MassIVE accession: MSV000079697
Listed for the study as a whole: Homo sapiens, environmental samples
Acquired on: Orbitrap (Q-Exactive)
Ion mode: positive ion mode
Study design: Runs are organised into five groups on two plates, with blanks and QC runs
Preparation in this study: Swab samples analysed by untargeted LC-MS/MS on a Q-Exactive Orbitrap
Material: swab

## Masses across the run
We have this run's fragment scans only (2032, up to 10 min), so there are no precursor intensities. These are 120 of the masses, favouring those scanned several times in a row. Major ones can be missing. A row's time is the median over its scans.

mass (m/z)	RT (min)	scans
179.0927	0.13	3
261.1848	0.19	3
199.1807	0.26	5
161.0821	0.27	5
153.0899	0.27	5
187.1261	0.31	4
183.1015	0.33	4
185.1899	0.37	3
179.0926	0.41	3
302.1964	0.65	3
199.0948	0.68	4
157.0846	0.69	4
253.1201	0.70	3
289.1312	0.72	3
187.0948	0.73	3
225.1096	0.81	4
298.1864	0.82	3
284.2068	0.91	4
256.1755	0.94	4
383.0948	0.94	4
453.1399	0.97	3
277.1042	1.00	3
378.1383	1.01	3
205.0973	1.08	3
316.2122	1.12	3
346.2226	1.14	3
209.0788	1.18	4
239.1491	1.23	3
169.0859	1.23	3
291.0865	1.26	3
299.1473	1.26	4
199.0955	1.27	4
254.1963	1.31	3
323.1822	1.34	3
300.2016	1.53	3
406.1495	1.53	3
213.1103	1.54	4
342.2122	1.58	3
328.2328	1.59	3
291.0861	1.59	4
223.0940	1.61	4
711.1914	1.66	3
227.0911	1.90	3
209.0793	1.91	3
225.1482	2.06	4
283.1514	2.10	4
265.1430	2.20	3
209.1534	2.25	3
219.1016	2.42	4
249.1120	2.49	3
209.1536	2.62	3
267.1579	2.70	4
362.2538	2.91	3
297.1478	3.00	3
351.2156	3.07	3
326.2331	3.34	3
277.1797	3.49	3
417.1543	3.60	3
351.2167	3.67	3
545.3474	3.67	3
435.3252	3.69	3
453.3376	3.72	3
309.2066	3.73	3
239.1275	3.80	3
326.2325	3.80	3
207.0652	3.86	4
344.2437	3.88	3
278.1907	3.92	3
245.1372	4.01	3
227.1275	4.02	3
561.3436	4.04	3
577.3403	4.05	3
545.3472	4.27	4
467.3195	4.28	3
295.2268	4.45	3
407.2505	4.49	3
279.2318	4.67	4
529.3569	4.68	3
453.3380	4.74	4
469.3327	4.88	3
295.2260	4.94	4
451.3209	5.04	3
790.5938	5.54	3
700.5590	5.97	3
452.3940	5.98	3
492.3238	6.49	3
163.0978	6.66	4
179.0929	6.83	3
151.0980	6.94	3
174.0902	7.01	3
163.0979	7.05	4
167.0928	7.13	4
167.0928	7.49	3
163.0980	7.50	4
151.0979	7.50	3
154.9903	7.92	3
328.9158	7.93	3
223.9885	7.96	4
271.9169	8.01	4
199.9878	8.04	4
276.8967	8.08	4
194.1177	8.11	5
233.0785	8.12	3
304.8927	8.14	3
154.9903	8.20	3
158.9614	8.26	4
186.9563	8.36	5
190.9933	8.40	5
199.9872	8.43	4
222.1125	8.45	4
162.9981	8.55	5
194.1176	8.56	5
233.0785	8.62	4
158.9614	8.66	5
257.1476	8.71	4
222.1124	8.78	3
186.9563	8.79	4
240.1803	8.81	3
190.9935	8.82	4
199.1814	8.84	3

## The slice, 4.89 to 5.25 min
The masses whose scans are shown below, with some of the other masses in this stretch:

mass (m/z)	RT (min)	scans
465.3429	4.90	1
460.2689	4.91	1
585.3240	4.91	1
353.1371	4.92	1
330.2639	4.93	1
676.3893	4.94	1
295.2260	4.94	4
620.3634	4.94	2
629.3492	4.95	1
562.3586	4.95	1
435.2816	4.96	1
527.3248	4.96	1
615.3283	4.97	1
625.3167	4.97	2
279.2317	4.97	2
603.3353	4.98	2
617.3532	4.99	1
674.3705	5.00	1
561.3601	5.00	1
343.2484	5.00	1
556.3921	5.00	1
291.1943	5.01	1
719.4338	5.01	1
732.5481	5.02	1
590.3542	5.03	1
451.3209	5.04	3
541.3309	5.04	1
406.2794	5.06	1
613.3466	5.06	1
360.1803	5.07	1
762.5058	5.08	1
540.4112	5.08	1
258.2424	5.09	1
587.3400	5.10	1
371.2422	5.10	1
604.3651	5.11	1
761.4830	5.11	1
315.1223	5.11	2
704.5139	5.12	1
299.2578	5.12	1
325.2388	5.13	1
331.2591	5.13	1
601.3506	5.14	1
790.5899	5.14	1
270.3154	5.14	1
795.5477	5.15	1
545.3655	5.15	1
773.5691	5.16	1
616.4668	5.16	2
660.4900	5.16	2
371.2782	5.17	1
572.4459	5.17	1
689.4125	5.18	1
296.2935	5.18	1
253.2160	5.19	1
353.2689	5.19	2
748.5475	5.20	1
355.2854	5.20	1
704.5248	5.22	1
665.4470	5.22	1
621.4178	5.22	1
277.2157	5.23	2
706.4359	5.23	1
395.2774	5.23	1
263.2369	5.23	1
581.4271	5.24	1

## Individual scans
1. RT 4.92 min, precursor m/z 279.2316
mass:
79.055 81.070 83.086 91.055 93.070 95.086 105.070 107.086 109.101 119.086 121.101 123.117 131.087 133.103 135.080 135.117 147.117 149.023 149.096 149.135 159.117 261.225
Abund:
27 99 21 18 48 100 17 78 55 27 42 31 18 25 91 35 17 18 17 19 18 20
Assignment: Formula candidates: C18H31O2+ 0.69. Assuming C18H31O2+: assigned product ions: 149.096 C10H13O+, 147.117 C11H15+, 135.117 C10H15+, 123.117 C9H15+, 121.101 C9H13+, 119.086 C9H11+, 109.101 C8H13+, 107.086 C8H11+, 105.070 C8H9+, 95.086 C7H11+, 93.070 C7H9+, 91.055 C7H7+, 83.086 C6H11+, 81.070 C6H9+, 79.055 C6H7+.

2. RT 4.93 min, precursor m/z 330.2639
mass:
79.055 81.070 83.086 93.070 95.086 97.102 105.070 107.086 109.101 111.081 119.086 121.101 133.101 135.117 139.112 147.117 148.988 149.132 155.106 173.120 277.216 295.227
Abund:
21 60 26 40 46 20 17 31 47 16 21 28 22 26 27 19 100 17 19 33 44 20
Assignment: Ion formula C18H36NO4+; adduct and structure open.
Assigned peaks: 79.055 C6H7+; 81.070 C6H9+; 83.086 C6H11+; 93.070 C7H9+; 95.086 C7H11+; 97.102 C7H13+; 105.070 C8H9+; 107.086 C8H11+; 109.101 C8H13+; 111.081 C7H11O+; 119.086 C9H11+; 121.101 C9H13+; 135.117 C10H15+; 139.112 C9H15O+ loss of C9H21NO3; 147.117 C11H15+; 149.132 C11H17+; 155.106 C9H15O2+ loss of C9H21NO2; 173.120 C12H15N+•; 277.216 C18H29O2+ loss of 2 H2O + NH3; 295.227 C18H31O3+ loss of H2O + NH3

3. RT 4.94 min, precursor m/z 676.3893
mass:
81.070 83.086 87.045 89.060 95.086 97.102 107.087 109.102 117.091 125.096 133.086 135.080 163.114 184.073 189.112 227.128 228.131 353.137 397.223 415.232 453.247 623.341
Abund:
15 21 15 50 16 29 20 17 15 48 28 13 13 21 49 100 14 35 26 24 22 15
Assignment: Small ions: 117.091 C6H13O2+, 109.102 C8H13+, 97.102 C7H13+, 95.086 C7H11+, 89.060 C4H9O2+, 87.045 C4H7O2+, 83.086 C6H11+, 81.070 C6H9+.

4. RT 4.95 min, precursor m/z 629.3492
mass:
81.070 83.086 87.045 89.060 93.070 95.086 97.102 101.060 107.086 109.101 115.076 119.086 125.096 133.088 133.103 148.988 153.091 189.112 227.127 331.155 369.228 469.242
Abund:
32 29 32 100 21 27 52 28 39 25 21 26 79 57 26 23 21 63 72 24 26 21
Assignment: Best ion formula, uncertain: C32H53O12+. A better scan would help confirm this.
Assigned peaks: 81.070 C6H9+; 83.086 C6H11+; 87.045 C4H7O2+; 89.060 C4H9O2+; 93.070 C7H9+; 95.086 C7H11+; 97.102 C7H13+; 101.060 C5H9O2+; 107.086 C8H11+; 109.101 C8H13+; 115.076 C6H11O2+; 119.086 C9H11+; 153.091 C9H13O2+; 189.112 C9H17O4+; 227.127 C12H19O4+; 331.155 C19H23O5+; 369.228 C20H33O6+

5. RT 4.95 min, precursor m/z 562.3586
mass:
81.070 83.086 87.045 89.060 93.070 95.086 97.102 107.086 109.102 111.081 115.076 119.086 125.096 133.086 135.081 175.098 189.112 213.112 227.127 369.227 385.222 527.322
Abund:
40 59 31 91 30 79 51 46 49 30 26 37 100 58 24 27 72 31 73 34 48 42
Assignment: Formula candidates: C28H52NO10+ 0.72. Assuming C28H52NO10+: assigned product ions: 527.322 C28H47O9+, 385.222 C20H33O7+, 369.227 C20H33O6+, 227.127 C12H19O4+, 213.112 C11H17O4+, 189.112 C9H17O4+, 119.086 C9H11+, 115.076 C6H11O2+, 111.081 C7H11O+, 109.102 C8H13+, 107.086 C8H11+, 97.102 C7H13+, 95.086 C7H11+, 93.070 C7H9+, 89.060 C4H9O2+, 87.045 C4H7O2+, 83.086 C6H11+, 81.070 C6H9+. Losses from the precursor: H2O + NH3 to 527.322.

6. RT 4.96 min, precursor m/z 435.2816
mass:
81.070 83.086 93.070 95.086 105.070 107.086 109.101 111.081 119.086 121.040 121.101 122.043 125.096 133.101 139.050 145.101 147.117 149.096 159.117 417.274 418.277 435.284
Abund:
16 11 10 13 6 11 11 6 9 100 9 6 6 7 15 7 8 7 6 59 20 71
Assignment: Small ions: 159.117 C12H15+, 147.117 C11H15+, 145.101 C11H13+, 139.050 C6H7N2O2+, 121.101 C9H13+, 119.086 C9H11+, 111.081 C7H11O+, 109.101 C8H13+, 107.086 C8H11+, 105.070 C8H9+, 95.086 C7H11+, 93.070 C7H9+, 83.086 C6H11+, 81.070 C6H9+.

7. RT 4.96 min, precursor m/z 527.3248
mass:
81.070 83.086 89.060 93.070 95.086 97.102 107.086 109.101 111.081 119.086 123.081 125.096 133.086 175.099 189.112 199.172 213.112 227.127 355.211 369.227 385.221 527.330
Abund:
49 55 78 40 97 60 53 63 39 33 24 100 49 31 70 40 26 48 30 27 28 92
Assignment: Small ions: 119.086 C9H11+, 111.081 C7H11O+, 109.101 C8H13+, 107.086 C8H11+, 97.102 C7H13+, 95.086 C7H11+, 93.070 C7H9+, 89.060 C4H9O2+, 83.086 C6H11+, 81.070 C6H9+.

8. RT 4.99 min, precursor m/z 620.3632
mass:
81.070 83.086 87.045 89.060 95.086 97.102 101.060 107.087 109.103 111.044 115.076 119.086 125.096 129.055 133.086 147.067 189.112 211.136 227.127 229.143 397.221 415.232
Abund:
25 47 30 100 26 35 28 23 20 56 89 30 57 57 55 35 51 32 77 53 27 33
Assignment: Ion formula C30H54NO12+; adduct and structure open.
Assigned peaks: 81.070 C6H9+; 83.086 C6H11+; 87.045 C4H7O2+; 89.060 C4H9O2+; 95.086 C7H11+; 97.102 C7H13+; 101.060 C5H9O2+; 111.044 C6H7O2+; 115.076 C6H11O2+; 119.086 C9H11+; 129.055 C6H9O3+; 189.112 C9H17O4+; 211.136 C15H17N+•; 227.127 C12H19O4+; 229.143 C12H21O4+; 397.221 C21H33O7+; 415.232 C21H35O8+

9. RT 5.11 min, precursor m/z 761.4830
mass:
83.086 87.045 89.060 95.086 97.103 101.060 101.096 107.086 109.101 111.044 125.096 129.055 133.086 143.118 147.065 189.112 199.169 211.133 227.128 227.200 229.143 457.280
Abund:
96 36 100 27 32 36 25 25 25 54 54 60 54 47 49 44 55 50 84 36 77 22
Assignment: Small ions: 129.055 C6H9O3+, 111.044 C6H7O2+, 109.101 C8H13+, 107.086 C8H11+, 101.096 C6H13O+, 101.060 C5H9O2+, 95.086 C7H11+, 89.060 C4H9O2+, 87.045 C4H7O2+, 83.086 C6H11+.

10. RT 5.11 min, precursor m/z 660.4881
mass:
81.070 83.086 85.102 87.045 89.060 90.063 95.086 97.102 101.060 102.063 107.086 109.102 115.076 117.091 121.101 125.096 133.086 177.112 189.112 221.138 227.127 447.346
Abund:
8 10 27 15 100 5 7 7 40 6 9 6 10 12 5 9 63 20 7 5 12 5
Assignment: [M+NH4]+ of C32H66O12; a weak lead is CCCCCCCCCCOCCOCCOCCOCCOCCOCCOCCOCCOCCOCCOCCO or something close to it. Likely class: Organooxygen compounds.
Assigned peaks: 81.070 C6H9+; 83.086 C6H11+; 85.102 C6H13+; 87.045 C4H7O2+; 89.060 C4H9O2+; 95.086 C7H11+; 97.102 C7H13+; 101.060 C5H9O2+; 107.086 C8H11+; 109.102 C8H13+; 115.076 C6H11O2+; 117.091 C6H13O2+; 121.101 C9H13+; 177.112 C8H17O4+; 189.112 C9H17O4+; 221.138 C10H21O5+; 227.127 C12H19O4+
Ranked candidates for C32H66O12 [M+NH4]+: CCCCCCCCCCOCCOCCOCCOCCOCCOCCOCCOCCOCCOCCOCCO 37%; other 63%

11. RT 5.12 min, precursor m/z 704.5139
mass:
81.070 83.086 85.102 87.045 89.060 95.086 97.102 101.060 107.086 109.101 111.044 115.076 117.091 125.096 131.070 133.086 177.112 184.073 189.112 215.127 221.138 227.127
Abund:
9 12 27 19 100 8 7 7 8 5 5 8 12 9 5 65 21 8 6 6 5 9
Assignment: [M+NH4]+ of C34H70O13; a weak lead is CCCCCCCCCCOCCOCCOCCOCCOCCOCCOCCOCCOCCOCCOCCOCCO or something close to it. Likely class: Organooxygen compounds.
Assigned peaks: 81.070 C6H9+; 83.086 C6H11+; 85.102 C6H13+; 87.045 C4H7O2+; 89.060 C4H9O2+; 95.086 C7H11+; 97.102 C7H13+; 101.060 C5H9O2+; 107.086 C8H11+; 109.101 C8H13+; 111.044 C6H7O2+; 115.076 C6H11O2+; 117.091 C6H13O2+; 131.070 C6H11O3+; 177.112 C8H17O4+; 189.112 C9H17O4+

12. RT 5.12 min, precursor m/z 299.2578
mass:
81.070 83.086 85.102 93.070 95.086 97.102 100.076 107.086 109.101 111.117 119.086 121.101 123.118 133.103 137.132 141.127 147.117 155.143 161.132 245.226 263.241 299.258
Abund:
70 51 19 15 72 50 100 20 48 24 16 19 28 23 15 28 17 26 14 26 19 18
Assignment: C18H35O3+; most likely C18H34O3 as [M+H]+. No structure assigned.
Assigned peaks: 81.070 C6H9+; 83.086 C6H11+; 85.102 C6H13+; 93.070 C7H9+; 95.086 C7H11+; 97.102 C7H13+; 107.086 C8H11+; 109.101 C8H13+ loss of C10H22O3; 111.117 C8H15+ loss of C10H20O3; 119.086 C9H11+; 121.101 C9H13+; 137.132 C10H17+ loss of C8H18O3; 141.127 C9H17O+ loss of C9H18O2; 147.117 C11H15+; 155.143 C10H19O+ loss of C8H16O2; 161.132 C12H17+; 245.226 C18H29+ loss of 3 H2O; 299.258 precursor
Ranked candidates for C18H34O3 [M+H]+: FA 18:1+1O, CCCCCCCCC1OC1CCCCCCCC(=O)O 22%; other 78%

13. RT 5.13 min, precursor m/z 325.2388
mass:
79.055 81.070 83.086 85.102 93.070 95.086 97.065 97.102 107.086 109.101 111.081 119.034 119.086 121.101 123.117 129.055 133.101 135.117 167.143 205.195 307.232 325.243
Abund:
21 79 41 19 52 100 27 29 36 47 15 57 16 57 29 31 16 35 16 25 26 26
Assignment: A weak lead: MG 16:3, C19H32O4, [M+H]+.
Assigned peaks: 79.055 C6H7+; 81.070 C6H9+; 83.086 C6H11+; 85.102 C6H13+; 93.070 C7H9+; 95.086 C7H11+; 97.065 C6H9O+; 97.102 C7H13+; 107.086 C8H11+; 109.101 C8H13+; 111.081 C7H11O+; 119.034 C4H7O4+; 119.086 C9H11+; 121.101 C9H13+; 123.117 C9H15+; 129.055 C6H9O3+ loss of C13H24O; 135.117 C10H15+ loss of C9H18O4; 167.143 C11H19O+ loss of C8H14O3; 205.195 C15H25+ loss of C4H8O4

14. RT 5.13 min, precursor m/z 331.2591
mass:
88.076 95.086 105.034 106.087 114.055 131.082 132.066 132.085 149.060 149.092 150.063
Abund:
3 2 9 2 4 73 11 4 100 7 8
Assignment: Small ions: 149.092 C5H13N2O3+, 132.066 C5H10NO3+, 131.082 C5H11N2O2+.

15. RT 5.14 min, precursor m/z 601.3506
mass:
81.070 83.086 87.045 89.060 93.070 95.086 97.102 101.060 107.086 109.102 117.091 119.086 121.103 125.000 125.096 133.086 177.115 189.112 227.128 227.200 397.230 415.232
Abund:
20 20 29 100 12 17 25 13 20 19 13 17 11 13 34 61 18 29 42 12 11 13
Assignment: Best ion formula, uncertain: C38H49O6+. This spectrum alone may not be enough to confirm it.
Assigned peaks: 81.070 C6H9+; 83.086 C6H11+; 87.045 C4H7O2+; 93.070 C7H9+; 95.086 C7H11+; 97.102 C7H13+; 101.060 C5H9O2+; 107.086 C8H11+; 109.102 C8H13+; 117.091 C6H13O2+; 119.086 C9H11+; 189.112 C9H17O4+; 227.128 C12H19O4+; 227.200 C14H27O2+
Ranked candidates for C19H24O3 [2M+H]+: Testolactone, CC12CCC3C(CCC4=CC(=O)C=CC43C)C1CCC(=O)O2 16%; 14-Hydroxyandrosta-1,4-diene-3,17-dione, CC12C=CC(=O)C=C1CCC1C2CCC2(C)C(=O)CCC12O 7%; CC12C=CC(=O)C=C1CCC1C2C(O)CC2(C)C(=O)CCC12 6%; CC12C=CC(=O)C=C1CCC1C2CC(O)C2(C)C(=O)CCC12 3%; 9alpha-hydroxyandrosta-1,4-diene-3,17-dione, CC12CCC3(O)C(CCC4=CC(=O)C=CC43C)C1CCC2=O 3%; other 65%

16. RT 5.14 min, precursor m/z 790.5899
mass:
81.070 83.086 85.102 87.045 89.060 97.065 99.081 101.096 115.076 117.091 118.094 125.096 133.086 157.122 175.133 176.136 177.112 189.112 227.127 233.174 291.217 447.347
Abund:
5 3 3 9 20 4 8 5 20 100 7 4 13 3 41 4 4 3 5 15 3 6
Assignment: [M+NH4]+ of C39H80O14, probably CC(O)COC(C)COC(C)COC(C)COC(C)COC(C)COC(C)COC(C)COC(C)COC(C)COC(C)COC(C)COC(C)CO. Likely class: Organooxygen compounds.
Assigned peaks: 81.070 C6H9+; 87.045 C4H7O2+; 89.060 C4H9O2+ from *COC(C)CO; 99.081 C6H11O+; 101.096 C6H13O+; 115.076 C6H11O2+; 117.091 C6H13O2+; 175.133 C9H19O3+; 227.127 C12H19O4+; 233.174 C12H25O4+
Ranked candidates for C39H80O14 [M+NH4]+: CC(O)COC(C)COC(C)COC(C)COC(C)COC(C)COC(C)COC(C)COC(C)COC(C)COC(C)COC(C)COC(C)CO 73%; other 27%

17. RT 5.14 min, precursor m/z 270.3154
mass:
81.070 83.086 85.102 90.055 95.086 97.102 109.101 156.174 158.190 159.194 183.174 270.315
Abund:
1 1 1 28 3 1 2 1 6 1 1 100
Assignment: Ion formula C18H40N+; adduct and structure open.

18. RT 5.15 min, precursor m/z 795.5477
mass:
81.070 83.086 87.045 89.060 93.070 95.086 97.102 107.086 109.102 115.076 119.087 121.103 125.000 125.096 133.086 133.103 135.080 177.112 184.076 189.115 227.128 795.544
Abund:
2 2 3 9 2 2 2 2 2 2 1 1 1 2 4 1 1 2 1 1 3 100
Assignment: Comes out with scan 16, and the two masses fit one molecule, C39H80O14, as [M+NH4]+ there and [M+Na]+ here. So this ion is probably C39H80NaO14+.
Assigned peaks: 81.070 C6H9+; 83.086 C6H11+; 87.045 C4H7O2+; 89.060 C4H9O2+; 93.070 C7H9+; 95.086 C7H11+; 97.102 C7H13+; 107.086 C8H11+; 109.102 C8H13+; 115.076 C6H11O2+; 177.112 C8H17O4+; 227.128 C12H19O4+; 795.544 precursor

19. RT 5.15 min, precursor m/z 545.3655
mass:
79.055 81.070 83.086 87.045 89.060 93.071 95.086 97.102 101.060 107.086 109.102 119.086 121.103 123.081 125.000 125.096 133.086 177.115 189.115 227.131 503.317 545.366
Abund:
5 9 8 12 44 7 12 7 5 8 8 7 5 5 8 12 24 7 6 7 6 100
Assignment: C27H54NaO9+; most likely C27H54O9 as [M+Na]+. No structure assigned. Likely class: Organooxygen compounds. This ion alone may not settle the call.
Assigned peaks: 79.055 C6H7+; 81.070 C6H9+; 83.086 C6H11+; 87.045 C4H7O2+; 89.060 C4H9O2+; 95.086 C7H11+; 97.102 C7H13+; 101.060 C5H9O2+; 107.086 C8H11+; 109.102 C8H13+; 119.086 C9H11+; 545.366 precursor

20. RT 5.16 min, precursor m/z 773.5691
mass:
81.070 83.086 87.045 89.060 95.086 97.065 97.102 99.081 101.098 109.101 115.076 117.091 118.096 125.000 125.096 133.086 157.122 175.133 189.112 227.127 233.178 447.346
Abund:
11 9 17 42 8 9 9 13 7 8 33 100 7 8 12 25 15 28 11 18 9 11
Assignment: Small ions: 117.091 C6H13O2+, 115.076 C6H11O2+, 109.101 C8H13+, 99.081 C6H11O+, 97.102 C7H13+, 97.065 C6H9O+, 95.086 C7H11+, 89.060 C4H9O2+, 87.045 C4H7O2+, 83.086 C6H11+, 81.070 C6H9+.

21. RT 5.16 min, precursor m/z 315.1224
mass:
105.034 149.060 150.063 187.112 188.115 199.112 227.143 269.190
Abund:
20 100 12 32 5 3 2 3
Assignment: Likely Diethylene glycol dibenzoate, O=C(OCCOCCOC(=O)c1ccccc1)c1ccccc1 or a close isomer (C18H18O5, [M+H]+).
Assigned peaks: 105.034 C7H5O+; 149.060 C9H9O2+ loss of C9H10O3; 187.112 C13H15O+ loss of C5H4O4
Ranked candidates for C18H18O5 [M+H]+: Diethylene glycol dibenzoate, O=C(OCCOCCOC(=O)c1ccccc1)c1ccccc1 41%; other 59%

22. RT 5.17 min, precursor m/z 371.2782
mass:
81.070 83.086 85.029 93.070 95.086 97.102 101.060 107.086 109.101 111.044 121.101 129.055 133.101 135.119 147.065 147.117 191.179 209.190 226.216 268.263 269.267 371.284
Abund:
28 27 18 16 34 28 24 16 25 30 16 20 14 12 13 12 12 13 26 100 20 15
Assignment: C21H39O5+; most likely C21H38O5 as [M+H]+. No structure assigned. A better scan would help confirm this.
Assigned peaks: 81.070 C6H9+; 83.086 C6H11+; 85.029 C4H5O2+; 93.070 C7H9+; 95.086 C7H11+; 97.102 C7H13+; 101.060 C5H9O2+; 107.086 C8H11+; 109.101 C8H13+; 111.044 C6H7O2+; 121.101 C9H13+; 129.055 C6H9O3+; 147.065 C6H11O4+; 147.117 C11H15+; 191.179 C14H23+ loss of C7H16O5; 209.190 C14H25O+ loss of C7H14O4; 371.284 precursor

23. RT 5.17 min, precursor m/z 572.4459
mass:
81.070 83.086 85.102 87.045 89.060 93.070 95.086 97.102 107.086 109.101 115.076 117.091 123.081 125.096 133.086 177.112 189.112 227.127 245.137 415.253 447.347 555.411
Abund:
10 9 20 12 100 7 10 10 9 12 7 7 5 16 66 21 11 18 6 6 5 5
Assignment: Small ions: 117.091 C6H13O2+, 115.076 C6H11O2+, 109.101 C8H13+, 107.086 C8H11+, 97.102 C7H13+, 95.086 C7H11+, 93.070 C7H9+, 89.060 C4H9O2+, 87.045 C4H7O2+, 85.102 C6H13+, 83.086 C6H11+, 81.070 C6H9+.

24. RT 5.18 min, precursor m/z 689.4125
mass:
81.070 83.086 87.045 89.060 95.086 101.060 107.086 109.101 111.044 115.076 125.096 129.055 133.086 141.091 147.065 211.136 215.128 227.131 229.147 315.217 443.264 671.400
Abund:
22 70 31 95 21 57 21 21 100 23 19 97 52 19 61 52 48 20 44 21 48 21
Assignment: C35H61O13+; most likely C35H60O13 as [M+H]+. No structure assigned.
Assigned peaks: 81.070 C6H9+; 83.086 C6H11+; 87.045 C4H7O2+; 89.060 C4H9O2+; 95.086 C7H11+; 101.060 C5H9O2+; 107.086 C8H11+; 109.101 C8H13+; 111.044 C6H7O2+; 115.076 C6H11O2+; 129.055 C6H9O3+; 141.091 C8H13O2+; 147.065 C6H11O4+; 215.128 C11H19O4+; 315.217 C17H31O5+; 443.264 C23H39O8+; 671.400 C35H59O12+ loss of H2O

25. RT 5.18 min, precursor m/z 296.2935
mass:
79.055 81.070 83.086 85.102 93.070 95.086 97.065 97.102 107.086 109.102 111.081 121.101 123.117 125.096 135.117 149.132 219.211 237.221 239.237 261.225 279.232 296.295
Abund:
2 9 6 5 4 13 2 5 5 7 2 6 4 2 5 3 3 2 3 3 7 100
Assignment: Best ion formula, uncertain: C19H38NO+. A better scan would help confirm this.
Assigned peaks: 79.055 C6H7+; 81.070 C6H9+; 83.086 C6H11+; 85.102 C6H13+; 93.070 C7H9+; 95.086 C7H11+; 97.065 C6H9O+ loss of C13H29N; 97.102 C7H13+ loss of C12H25NO; 107.086 C8H11+; 109.102 C8H13+ loss of C11H25NO; 111.081 C7H11O+ loss of C12H27N; 121.101 C9H13+; 123.117 C9H15+ loss of C10H23NO; 135.117 C10H15+; 149.132 C11H17+; 219.211 C16H27+; 237.221 C16H29O+ loss of C3H9N; 239.237 C16H31O+ loss of C3H7N; 296.295 precursor

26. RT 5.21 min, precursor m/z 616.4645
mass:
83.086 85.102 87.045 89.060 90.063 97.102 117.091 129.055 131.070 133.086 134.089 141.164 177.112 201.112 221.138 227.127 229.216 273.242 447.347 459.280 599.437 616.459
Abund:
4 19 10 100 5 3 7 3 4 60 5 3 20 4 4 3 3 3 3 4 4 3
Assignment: [M+NH4]+ of C30H62O11; a weak lead is CCCCCCCCCCOCCOCCOCCOCCOCCOCCOCCOCCOCCOCCO or something close to it. Likely class: Organooxygen compounds.
Assigned peaks: 85.102 C6H13+; 87.045 C4H7O2+; 89.060 C4H9O2+; 117.091 C6H13O2+; 177.112 C8H17O4+; 201.112 C10H17O4+; 221.138 C10H21O5+; 459.280 C20H43O11+ loss of C10H23N; 616.459 precursor

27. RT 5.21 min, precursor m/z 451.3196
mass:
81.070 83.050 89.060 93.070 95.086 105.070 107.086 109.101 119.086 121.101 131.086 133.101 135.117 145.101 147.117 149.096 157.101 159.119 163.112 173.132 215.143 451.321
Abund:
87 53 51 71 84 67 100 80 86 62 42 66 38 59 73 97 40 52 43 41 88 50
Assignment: Level 3: related to the [M+H]+ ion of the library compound, CC1(C(=O)O)CCC2(C)CCC3(C)C(=C2C1)CC(=O)C1C2(C)CCC(=O)C(C)(C)C2CCC13C, with -H2O (-18.0106 Da). Ion formula C30H43O3+. Likely change: water lost: an anhydro form, or an in-source dehydration ion of the same compound. The formula is firmer than the structure.
Assigned peaks: 81.070 C6H9+; 83.050 C5H7O+; 93.070 C7H9+; 95.086 C7H11+; 105.070 C8H9+; 107.086 C8H11+; 109.101 C8H13+; 119.086 C9H11+; 121.101 C9H13+; 131.086 C10H11+; 135.117 C10H15+; 145.101 C11H13+; 147.117 C11H15+; 149.096 C10H13O+; 157.101 C12H13+; 163.112 C11H15O+; 173.132 C13H17+; 215.143 C15H19O+; 451.321 precursor

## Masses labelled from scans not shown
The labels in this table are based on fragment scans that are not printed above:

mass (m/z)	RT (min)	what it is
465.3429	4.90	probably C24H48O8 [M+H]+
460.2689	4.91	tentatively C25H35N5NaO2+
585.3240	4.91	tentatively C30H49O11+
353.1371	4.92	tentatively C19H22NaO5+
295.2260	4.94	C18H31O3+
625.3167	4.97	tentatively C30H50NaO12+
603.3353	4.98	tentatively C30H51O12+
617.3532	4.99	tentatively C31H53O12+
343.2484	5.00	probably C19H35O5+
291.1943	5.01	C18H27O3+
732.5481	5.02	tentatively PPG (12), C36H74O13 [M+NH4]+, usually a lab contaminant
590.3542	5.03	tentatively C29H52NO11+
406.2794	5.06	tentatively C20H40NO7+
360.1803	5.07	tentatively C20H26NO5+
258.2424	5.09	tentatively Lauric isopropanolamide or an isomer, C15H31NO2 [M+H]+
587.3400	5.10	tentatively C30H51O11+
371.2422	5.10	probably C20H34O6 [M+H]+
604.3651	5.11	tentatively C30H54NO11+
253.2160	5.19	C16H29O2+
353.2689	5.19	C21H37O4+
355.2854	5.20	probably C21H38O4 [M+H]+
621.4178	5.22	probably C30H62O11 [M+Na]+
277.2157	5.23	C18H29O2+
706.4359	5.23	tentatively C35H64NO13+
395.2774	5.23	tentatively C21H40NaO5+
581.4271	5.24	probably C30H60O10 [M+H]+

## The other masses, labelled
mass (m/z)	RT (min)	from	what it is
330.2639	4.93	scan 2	C18H36NO4+
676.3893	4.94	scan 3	unknown
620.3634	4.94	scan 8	C30H54NO12+
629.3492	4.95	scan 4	tentatively C32H53O12+
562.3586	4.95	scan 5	unknown
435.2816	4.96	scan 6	unknown
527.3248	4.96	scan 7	unknown
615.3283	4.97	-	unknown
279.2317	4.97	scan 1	unknown
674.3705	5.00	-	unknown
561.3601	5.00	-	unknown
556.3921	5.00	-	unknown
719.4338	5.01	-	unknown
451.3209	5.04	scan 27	C30H43O3+
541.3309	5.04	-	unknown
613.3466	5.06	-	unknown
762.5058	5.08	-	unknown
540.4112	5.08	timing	probably [M+NH4]+ of the molecule that gives 545.3655 (C27H54O9)
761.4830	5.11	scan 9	unknown
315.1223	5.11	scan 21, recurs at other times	likely Diethylene glycol dibenzoate or an isomer, C18H18O5 [M+H]+, usually a lab contaminant (perhaps background, or a peak's tail)
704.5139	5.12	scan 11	tentatively CCCCCCCCCCOCCOCCOCCOCCOCCOCCOCCOCCOCCOCCOCCOCCO or an isomer, C34H70O13 [M+NH4]+, usually a lab contaminant
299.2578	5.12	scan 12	probably C18H34O3 [M+H]+
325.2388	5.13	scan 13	tentatively MG 16:3, C19H32O4 [M+H]+
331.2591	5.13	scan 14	unknown
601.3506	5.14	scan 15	tentatively C38H49O6+
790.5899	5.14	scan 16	likely CC(O)COC(C)COC(C)COC(C)COC(C)COC(C)COC(C)COC(C)COC(C)COC(C)COC(C)COC(C)COC(C)CO, C39H80O14 [M+NH4]+, usually a lab contaminant
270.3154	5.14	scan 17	probably C18H40N+
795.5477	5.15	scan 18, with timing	probably [M+Na]+ of the molecule that gives 790.5899 (C39H80O14), usually a lab contaminant
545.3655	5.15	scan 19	probably C27H54O9 [M+Na]+
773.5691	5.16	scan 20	unknown
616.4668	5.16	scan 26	tentatively CCCCCCCCCCOCCOCCOCCOCCOCCOCCOCCOCCOCCOCCO or an isomer, C30H62O11 [M+NH4]+, usually a lab contaminant
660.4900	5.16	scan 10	tentatively CCCCCCCCCCOCCOCCOCCOCCOCCOCCOCCOCCOCCOCCOCCO or an isomer, C32H66O12 [M+NH4]+, usually a lab contaminant
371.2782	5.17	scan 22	probably C21H38O5 [M+H]+
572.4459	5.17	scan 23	unknown
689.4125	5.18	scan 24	probably C35H60O13 [M+H]+
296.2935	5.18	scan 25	tentatively C19H38NO+
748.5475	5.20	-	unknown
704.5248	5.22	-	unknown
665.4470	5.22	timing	probably [M+Na]+ of the molecule that gives 660.4900 (tentatively CCCCCCCCCCOCCOCCOCCOCCOCCOCCOCCOCCOCCOCCOCCO or an isomer), usually a lab contaminant
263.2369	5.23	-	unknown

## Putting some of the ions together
- At 5.14 min, 2 masses probably come from one molecule, likely CC(O)COC(C)COC(C)COC(C)COC(C)COC(C)COC(C)COC(C)COC(C)COC(C)COC(C)COC(C)COC(C)CO (C39H80O14), usually a lab contaminant: 790.5899 [M+NH4]+ and 795.5477 [M+Na]+.
- At 5.15 min, 2 masses probably come from one molecule, C27H54O9: 545.3655 [M+Na]+ and 540.4112 [M+NH4]+.
- At 5.16 min, 2 masses probably come from one molecule, tentatively CCCCCCCCCCOCCOCCOCCOCCOCCOCCOCCOCCOCCOCCOCCO or an isomer (C32H66O12), usually a lab contaminant: 660.4900 [M+NH4]+ and 665.4470 [M+Na]+.